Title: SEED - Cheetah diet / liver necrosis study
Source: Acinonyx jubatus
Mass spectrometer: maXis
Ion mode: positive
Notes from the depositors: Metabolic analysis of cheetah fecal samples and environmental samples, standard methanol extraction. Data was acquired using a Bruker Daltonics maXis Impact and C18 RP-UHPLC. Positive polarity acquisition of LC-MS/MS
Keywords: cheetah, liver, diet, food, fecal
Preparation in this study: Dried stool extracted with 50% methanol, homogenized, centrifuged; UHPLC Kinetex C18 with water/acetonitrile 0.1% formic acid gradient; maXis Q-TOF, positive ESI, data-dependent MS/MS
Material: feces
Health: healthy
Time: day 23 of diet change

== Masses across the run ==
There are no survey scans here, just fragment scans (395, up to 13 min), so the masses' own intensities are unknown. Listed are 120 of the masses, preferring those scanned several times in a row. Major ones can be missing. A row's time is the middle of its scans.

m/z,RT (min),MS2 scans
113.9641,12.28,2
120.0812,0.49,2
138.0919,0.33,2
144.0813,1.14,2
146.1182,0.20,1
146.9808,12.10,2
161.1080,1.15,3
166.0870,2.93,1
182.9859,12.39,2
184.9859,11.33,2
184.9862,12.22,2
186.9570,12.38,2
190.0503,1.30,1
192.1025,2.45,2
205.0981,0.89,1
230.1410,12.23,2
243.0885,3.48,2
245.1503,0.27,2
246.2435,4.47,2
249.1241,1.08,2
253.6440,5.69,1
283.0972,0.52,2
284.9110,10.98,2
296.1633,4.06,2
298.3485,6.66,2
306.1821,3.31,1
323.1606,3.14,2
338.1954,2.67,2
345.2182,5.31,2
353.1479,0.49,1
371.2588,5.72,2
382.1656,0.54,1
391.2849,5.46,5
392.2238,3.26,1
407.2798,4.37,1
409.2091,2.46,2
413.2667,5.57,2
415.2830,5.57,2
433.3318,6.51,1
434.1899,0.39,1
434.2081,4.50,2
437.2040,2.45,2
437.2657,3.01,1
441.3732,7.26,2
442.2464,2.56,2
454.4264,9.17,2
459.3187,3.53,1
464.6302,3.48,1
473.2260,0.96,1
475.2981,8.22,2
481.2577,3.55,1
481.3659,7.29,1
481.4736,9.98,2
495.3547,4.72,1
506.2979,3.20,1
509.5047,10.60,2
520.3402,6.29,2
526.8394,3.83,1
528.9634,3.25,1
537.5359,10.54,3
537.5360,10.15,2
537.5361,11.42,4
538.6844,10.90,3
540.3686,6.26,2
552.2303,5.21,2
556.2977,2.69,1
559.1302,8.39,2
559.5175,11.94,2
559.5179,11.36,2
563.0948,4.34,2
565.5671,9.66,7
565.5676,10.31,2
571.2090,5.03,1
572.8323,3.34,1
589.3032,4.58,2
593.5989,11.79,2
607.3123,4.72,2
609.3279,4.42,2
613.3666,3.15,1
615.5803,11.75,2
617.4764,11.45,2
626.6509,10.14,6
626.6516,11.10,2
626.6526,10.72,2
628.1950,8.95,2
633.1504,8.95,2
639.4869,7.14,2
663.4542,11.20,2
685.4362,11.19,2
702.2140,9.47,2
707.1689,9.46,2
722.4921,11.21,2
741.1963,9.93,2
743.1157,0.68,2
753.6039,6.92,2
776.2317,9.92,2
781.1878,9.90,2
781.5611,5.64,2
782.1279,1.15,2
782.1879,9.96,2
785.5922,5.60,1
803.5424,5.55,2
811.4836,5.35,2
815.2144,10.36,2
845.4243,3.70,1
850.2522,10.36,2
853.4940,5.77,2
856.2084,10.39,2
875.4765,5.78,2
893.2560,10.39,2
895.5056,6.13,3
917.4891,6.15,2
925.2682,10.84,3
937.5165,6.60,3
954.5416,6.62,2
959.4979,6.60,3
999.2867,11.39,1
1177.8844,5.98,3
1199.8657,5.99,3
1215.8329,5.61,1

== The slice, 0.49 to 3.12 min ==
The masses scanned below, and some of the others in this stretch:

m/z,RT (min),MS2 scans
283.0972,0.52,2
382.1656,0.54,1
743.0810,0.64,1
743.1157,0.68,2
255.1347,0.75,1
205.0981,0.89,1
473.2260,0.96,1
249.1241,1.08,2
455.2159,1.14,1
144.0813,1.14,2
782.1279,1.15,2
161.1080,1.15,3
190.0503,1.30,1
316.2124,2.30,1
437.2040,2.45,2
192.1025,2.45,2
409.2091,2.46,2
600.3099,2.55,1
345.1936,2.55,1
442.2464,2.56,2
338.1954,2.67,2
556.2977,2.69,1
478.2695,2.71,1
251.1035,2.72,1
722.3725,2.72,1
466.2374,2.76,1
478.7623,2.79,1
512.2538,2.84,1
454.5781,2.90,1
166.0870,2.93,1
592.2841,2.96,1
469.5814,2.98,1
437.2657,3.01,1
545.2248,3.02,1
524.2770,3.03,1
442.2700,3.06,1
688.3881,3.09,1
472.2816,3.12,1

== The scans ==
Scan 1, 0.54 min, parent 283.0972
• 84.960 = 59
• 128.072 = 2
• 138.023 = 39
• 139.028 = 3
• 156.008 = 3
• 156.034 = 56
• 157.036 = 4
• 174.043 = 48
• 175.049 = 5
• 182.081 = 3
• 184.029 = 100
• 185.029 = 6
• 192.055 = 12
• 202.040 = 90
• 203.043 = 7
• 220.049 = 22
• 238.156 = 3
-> Reads as calcium adduct ion (CaC11H19N2O4+). Confidence 0.78.

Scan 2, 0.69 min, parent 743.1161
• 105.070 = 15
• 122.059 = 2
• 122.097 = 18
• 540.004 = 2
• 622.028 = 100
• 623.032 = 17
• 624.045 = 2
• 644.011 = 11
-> Small ions: 122.097 C8H12N+, 105.070 C8H9+.

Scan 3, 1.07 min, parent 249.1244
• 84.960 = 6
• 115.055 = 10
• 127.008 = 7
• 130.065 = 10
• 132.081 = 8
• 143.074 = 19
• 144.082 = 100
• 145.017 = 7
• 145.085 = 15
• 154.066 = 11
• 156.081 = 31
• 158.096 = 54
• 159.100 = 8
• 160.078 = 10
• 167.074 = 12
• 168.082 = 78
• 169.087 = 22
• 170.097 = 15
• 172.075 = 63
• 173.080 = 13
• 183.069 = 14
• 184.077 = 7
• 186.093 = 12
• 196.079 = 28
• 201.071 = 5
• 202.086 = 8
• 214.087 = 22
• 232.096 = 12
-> Ion C13H17N2O3+, likely [M+H]+ of C13H16N2O3; structure open. Confidence 0.81.
Ranked candidates for C13H16N2O3 [M+H]+:
- 2-amino-3-[2-(2-hydroxyethyl)-1H-indol-3-yl]propanoic acid, NC(Cc1c(CCO)[nH]c2ccccc12)C(=O)O (0.26)
- NC(CC12COCC1Nc1ccccc12)C(=O)O (0.06)
- NC(CC12CCOC1Nc1ccccc12)C(=O)O (0.04)
- NC(CC12OCCC1Nc1ccccc12)C(=O)O (0.04)
- none of these (0.60)
Peaks:
- 115.055 C9H7+
- 130.065 C9H8N+
- 132.081 C9H10N+
- 143.074 C10H9N+•
- 144.082 C10H10N+
- 154.066 C11H8N+
- 156.081 C11H10N+ (loss of C2H7NO3)
- 158.096 C11H12N+ (loss of C2H5NO3)
- 167.074 C12H9N+•
- 168.082 C12H10N+
- 170.097 C12H12N+ (loss of CH5NO3)
- 183.069 C12H9NO+•
- 184.077 C12H10NO+
- 186.093 C12H12NO+ (loss of CH5NO2)
- 202.086 C12H12NO2+ (loss of CH5NO)
- 214.087 C13H12NO2+ (loss of H2O + NH3)

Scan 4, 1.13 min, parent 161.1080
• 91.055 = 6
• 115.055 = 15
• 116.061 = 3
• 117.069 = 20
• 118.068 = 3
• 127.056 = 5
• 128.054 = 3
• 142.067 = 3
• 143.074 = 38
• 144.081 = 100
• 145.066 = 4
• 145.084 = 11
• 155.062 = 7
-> Likely Tryptamine, NCCc1c[nH]c2ccccc12 (C10H12N2, [M+H]+). Confidence 0.83.
Ranked candidates for C10H12N2 [M+H]+:
- Tryptamine, NCCc1c[nH]c2ccccc12 (0.83)
- none of these (0.17)
Peaks:
- 91.055 C7H7+ (loss of C3H6N2)
- 115.055 C9H7+ (loss of CH6N2)
- 143.074 C10H9N+•
- 144.081 C10H10N+ (loss of NH3)

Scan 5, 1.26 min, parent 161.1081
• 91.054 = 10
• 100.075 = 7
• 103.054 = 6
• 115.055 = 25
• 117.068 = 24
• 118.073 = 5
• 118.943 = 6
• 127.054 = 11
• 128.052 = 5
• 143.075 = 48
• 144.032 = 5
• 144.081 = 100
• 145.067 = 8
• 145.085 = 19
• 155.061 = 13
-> Tentative composition C10H13N2+. This ion alone may not settle the call. Confidence 0.87.
Peaks:
- 91.054 C7H7+ (loss of C3H6N2)
- 115.055 C9H7+ (loss of CH6N2)
- 144.081 C10H10N+ (loss of NH3)

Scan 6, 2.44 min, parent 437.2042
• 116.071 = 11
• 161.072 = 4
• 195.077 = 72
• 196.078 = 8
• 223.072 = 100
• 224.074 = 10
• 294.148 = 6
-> Tentative composition C20H29N4O7+. Confidence 0.58.
Peaks:
- 116.071 C5H10NO2+
- 161.072 C9H9N2O+
- 195.077 C9H11N2O3+
- 223.072 C10H11N2O4+

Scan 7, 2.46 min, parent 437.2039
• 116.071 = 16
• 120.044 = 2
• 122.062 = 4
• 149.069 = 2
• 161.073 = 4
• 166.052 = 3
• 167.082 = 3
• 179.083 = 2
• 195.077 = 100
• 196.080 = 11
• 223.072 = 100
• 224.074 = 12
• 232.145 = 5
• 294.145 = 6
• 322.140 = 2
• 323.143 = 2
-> Tentative composition C20H29N4O7+. Confidence 0.58.
Peaks:
- 116.071 C5H10NO2+
- 195.077 C9H11N2O3+
- 223.072 C10H11N2O4+
- 232.145 C13H18N3O+
- 294.145 C14H20N3O4+

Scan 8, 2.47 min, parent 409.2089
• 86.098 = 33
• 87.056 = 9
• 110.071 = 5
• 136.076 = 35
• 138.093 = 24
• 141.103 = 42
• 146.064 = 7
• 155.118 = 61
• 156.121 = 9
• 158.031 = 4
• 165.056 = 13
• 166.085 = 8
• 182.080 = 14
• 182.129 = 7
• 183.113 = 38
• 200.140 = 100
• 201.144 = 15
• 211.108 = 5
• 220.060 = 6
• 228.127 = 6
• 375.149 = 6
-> Tentatively Asn-Leu-Tyr, CC(C)CC(NC(=O)C(N)CC(N)=O)C(=O)NC(Cc1ccc(O)cc1)C(=O)O or a related isomer (C19H28N4O6, [M+H]+). Confidence 0.52.
Ranked candidates for C19H28N4O6 [M+H]+:
- Asn-Leu-Tyr, CC(C)CC(NC(=O)C(N)CC(N)=O)C(=O)NC(Cc1ccc(O)cc1)C(=O)O (0.42)
- Asn-Ile-Tyr, CCC(C)C(NC(=O)C(N)CC(N)=O)C(=O)NC(Cc1ccc(O)cc1)C(=O)O (0.10)
- none of these (0.48)
Peaks:
- 87.056 C3H7N2O+
- 110.071 C5H8N3+
- 136.076 C8H10NO+
- 141.103 C7H13N2O+
- 155.118 C8H15N2O+
- 165.056 C9H9O3+
- 182.080 C7H10N4O2+•
- 182.129 C9H16N3O+
- 183.113 C9H15N2O2+
- 200.140 C9H18N3O2+
- 211.108 C10H15N2O3+
- 220.060 C11H10NO4+

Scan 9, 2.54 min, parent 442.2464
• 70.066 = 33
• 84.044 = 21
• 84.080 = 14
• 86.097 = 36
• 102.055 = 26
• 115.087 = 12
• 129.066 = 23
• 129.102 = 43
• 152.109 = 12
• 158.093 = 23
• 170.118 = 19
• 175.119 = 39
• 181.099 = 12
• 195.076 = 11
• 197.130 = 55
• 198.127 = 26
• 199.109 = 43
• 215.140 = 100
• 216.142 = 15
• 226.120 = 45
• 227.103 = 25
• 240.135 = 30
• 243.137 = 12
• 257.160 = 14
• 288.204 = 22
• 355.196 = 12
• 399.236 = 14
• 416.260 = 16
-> Small ions: 129.066 C5H9N2O2+, 115.087 C5H11N2O+, 102.055 C4H8NO2+, 86.097 C5H12N+, 84.080 C5H10N+, 84.044 C4H6NO+, 70.066 C4H8N+. Ranked ion formulas (unconfirmed): C23H32N5O4+ 0.14.

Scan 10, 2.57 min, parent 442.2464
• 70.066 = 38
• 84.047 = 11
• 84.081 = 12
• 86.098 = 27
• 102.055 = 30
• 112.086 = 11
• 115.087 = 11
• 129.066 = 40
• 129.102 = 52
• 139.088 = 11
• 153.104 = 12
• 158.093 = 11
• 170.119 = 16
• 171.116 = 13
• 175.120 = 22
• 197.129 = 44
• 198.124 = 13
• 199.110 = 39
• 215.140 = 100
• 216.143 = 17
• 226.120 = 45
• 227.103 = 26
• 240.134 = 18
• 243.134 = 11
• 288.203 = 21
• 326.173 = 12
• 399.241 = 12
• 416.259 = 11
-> Precursor loses HNCO to 399.241. Small ions: 170.119 C9H16NO2+, 158.093 C6H12N3O2+, 153.104 C8H13N2O+, 129.066 C5H9N2O2+, 115.087 C5H11N2O+, 102.055 C4H8NO2+, 84.081 C5H10N+, 70.066 C4H8N+. Ranked ion formulas (unconfirmed): C23H32N5O4+ 0.11.

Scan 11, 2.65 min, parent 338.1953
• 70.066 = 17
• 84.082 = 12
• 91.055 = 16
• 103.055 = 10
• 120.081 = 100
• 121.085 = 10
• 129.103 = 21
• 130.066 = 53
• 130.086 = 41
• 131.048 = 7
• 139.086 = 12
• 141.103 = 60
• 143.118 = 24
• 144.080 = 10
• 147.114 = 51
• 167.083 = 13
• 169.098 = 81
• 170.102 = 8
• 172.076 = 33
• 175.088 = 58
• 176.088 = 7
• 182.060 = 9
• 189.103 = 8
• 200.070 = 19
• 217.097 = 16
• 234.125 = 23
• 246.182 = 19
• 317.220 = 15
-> Tentative composition C16H29NNaO5+. This ion alone may not settle the call.

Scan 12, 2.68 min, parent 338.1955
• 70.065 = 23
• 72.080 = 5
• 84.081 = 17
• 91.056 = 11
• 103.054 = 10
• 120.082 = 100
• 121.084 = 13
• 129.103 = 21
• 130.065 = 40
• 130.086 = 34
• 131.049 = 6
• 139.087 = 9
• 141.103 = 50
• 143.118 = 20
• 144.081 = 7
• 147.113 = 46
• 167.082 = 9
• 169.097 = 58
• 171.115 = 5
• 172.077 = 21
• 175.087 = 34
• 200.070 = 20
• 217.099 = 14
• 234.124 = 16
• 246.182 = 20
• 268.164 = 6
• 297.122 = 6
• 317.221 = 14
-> Small ions: 147.113 C6H15N2O2+, 144.081 C10H10N+, 130.065 C9H8N+, 129.103 C6H13N2O+, 120.082 C8H10N+, 103.054 C8H7+, 91.056 C7H7+, 84.081 C5H10N+, 70.065 C4H8N+.

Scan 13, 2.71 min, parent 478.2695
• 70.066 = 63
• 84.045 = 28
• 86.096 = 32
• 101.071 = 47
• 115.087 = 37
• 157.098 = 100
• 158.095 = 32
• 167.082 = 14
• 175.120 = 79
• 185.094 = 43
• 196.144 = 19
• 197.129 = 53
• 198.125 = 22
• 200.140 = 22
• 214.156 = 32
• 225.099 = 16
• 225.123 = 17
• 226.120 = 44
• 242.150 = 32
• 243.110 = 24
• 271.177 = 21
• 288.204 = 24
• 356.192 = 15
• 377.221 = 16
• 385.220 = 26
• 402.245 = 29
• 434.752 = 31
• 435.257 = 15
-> Small ions: 115.087 C5H11N2O+, 101.071 C4H9N2O+, 86.096 C5H12N+, 84.045 C4H6NO+, 70.066 C4H8N+.

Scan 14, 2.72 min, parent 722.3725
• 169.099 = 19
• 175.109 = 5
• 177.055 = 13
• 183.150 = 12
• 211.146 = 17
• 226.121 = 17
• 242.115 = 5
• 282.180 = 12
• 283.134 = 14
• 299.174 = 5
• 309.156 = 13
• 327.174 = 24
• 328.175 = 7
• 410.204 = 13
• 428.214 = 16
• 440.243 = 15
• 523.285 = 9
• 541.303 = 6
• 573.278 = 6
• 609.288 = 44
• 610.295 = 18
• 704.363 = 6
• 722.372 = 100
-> Ion C33H52N7O11+, likely [M+H]+ of C33H51N7O11; structure open. A better scan would help confirm this. Confidence 0.83.
Peaks:
- 169.099 C8H13N2O2+
- 175.109 C7H15N2O3+
- 177.055 C10H9O3+
- 183.150 C10H19N2O+
- 211.146 C11H19N2O2+
- 283.134 C18H19O3+
- 573.278 C25H41N4O11+
- 609.288 C27H41N6O10+
- 610.295 C27H42N6O10+•
- 704.363 C33H50N7O10+ (loss of H2O)
- 722.372 C33H52N7O11+ (precursor)

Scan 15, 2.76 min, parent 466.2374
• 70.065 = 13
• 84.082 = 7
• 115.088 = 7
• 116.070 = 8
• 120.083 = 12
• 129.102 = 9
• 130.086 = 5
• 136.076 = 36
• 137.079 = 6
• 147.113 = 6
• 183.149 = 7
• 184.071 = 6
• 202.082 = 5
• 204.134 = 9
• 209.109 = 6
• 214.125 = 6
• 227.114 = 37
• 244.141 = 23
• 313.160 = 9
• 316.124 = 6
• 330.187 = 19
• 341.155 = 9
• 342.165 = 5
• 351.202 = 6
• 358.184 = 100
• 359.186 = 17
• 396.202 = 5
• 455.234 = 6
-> Small ions: 147.113 C6H15N2O2+, 84.082 C5H10N+, 70.065 C4H8N+.

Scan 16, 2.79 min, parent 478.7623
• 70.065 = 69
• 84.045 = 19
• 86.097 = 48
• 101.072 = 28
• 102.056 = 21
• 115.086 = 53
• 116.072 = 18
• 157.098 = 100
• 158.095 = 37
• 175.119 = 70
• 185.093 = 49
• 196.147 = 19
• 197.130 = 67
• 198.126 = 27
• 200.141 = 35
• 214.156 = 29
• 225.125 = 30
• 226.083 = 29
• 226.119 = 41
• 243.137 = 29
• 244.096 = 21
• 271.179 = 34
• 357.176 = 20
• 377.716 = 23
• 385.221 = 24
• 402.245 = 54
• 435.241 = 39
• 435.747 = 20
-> Small ions: 116.072 C5H10NO2+, 115.086 C5H11N2O+, 102.056 C4H8NO2+, 101.072 C4H9N2O+, 86.097 C5H12N+, 84.045 C4H6NO+, 70.065 C4H8N+.

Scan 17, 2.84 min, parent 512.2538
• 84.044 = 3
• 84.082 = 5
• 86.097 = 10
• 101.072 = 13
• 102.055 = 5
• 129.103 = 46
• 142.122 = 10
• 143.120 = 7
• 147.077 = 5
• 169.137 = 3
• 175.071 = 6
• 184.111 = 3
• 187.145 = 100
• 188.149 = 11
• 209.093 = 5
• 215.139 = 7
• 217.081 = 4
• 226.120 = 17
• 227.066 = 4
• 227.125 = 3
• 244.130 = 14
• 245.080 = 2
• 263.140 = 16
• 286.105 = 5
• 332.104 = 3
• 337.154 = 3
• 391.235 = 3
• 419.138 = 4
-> Small ions: 102.055 C4H8NO2+, 101.072 C4H9N2O+, 86.097 C5H12N+.

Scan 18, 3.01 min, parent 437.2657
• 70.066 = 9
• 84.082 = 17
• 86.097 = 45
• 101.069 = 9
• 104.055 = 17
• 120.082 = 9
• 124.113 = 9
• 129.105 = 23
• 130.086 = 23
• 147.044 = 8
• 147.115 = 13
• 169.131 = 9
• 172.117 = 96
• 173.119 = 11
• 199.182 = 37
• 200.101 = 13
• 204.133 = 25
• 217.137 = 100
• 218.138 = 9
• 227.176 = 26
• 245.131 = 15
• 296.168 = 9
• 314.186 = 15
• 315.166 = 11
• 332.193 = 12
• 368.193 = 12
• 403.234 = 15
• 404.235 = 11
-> Small ions: 124.113 C8H14N+, 120.082 C8H10N+, 86.097 C5H12N+, 84.082 C5H10N+.

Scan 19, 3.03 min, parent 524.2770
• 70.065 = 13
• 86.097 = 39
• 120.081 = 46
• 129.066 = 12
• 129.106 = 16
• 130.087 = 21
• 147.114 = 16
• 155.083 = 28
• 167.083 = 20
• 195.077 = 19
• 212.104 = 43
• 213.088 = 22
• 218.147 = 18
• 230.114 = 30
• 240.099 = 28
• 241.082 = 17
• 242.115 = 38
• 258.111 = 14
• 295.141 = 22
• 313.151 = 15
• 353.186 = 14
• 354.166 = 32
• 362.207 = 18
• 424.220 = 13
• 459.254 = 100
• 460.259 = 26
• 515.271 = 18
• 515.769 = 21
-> Small ions: 129.066 C5H9N2O2+, 120.081 C8H10N+, 86.097 C5H12N+, 70.065 C4H8N+.

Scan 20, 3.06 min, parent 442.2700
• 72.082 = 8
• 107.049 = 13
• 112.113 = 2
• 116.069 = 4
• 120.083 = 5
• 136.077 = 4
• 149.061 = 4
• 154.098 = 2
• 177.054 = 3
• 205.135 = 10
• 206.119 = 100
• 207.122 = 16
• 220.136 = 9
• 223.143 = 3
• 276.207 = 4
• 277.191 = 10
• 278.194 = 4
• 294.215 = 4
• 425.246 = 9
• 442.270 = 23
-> Ion C25H36N3O4+, likely [M+H]+ of C25H35N3O4; structure open. Confidence 0.86.
Ranked candidates for C25H35N3O4 [M+H]+:
- NCCCCN(CCCNC(=O)CCc1ccc(O)cc1)C(=O)CCc1ccc(O)cc1 (in silico) (0.11)
- O=C(CCc1ccc(O)cc1)NCCCCNCCCNC(=O)CCc1ccc(O)cc1 (in silico) (0.05)
- none of these (0.84)
Peaks:
- 72.082 C4H10N+
- 107.049 C7H7O+
- 205.135 C12H17N2O+
- 206.119 C12H16NO2+
- 276.207 C16H26N3O+
- 277.191 C16H25N2O2+
- 425.246 C25H33N2O4+ (loss of NH3)
- 442.270 C25H36N3O4+ (precursor)

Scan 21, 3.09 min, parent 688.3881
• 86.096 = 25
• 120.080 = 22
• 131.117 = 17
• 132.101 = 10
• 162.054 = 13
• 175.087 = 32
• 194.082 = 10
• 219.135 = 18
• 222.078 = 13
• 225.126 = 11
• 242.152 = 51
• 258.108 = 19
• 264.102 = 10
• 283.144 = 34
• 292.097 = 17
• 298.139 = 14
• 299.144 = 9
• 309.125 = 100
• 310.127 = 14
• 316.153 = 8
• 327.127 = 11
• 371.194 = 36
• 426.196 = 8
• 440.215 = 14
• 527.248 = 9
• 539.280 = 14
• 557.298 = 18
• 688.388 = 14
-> Tentative composition C30H54N7O11+. Confidence 0.53.
Peaks:
- 86.096 C5H12N+
- 120.080 C8H10N+
- 175.087 C10H11N2O+
- 194.082 C10H12NO3+
- 225.126 C14H15N3+•
- 264.102 C17H14NO2+
- 299.144 C22H19O+
- 309.125 C18H17N2O3+
- 426.196 C13H28N7O9+
- 539.280 C21H41N5O11+•
- 688.388 C30H54N7O11+ (precursor)

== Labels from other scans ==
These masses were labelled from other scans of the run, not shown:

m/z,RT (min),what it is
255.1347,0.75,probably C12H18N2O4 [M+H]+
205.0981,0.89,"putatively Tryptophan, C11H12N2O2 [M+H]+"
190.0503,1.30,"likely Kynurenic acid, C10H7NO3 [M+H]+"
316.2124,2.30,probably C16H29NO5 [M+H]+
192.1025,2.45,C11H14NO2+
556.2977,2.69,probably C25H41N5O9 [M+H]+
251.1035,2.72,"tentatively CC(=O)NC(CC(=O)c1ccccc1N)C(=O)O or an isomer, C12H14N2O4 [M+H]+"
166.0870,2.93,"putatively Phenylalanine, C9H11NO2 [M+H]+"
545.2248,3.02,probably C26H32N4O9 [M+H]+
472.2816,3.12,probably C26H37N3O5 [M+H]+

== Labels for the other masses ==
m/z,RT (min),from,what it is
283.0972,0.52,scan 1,probably a calcium adduct ion
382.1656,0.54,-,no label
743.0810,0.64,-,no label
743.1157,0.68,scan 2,no label
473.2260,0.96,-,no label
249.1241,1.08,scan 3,probably C13H16N2O3 [M+H]+
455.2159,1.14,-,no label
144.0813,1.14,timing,probably [M+H-NH3]+ of the molecule that gives 161.1080 (likely Tryptamine)
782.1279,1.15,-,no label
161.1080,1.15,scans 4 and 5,"likely Tryptamine, C10H12N2 [M+H]+"
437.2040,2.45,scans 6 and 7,tentatively C20H29N4O7+
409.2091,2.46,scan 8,"tentatively Asn-Leu-Tyr or an isomer, C19H28N4O6 [M+H]+"
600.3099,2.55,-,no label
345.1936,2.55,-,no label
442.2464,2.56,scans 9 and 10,no label
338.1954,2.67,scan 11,tentatively C16H29NNaO5+
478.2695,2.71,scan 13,no label
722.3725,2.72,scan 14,probably C33H51N7O11 [M+H]+
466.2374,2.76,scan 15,no label
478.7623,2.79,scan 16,no label
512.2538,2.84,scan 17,no label
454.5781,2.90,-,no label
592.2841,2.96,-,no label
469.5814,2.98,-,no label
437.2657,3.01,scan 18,no label
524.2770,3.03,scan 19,no label
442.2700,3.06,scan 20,probably C25H35N3O4 [M+H]+
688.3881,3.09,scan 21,tentatively C30H54N7O11+

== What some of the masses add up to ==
- At 1.15 min, 2 masses probably come from one molecule, likely Tryptamine (C10H12N2): 161.1080 [M+H]+ and 144.0813 [M+H-NH3]+.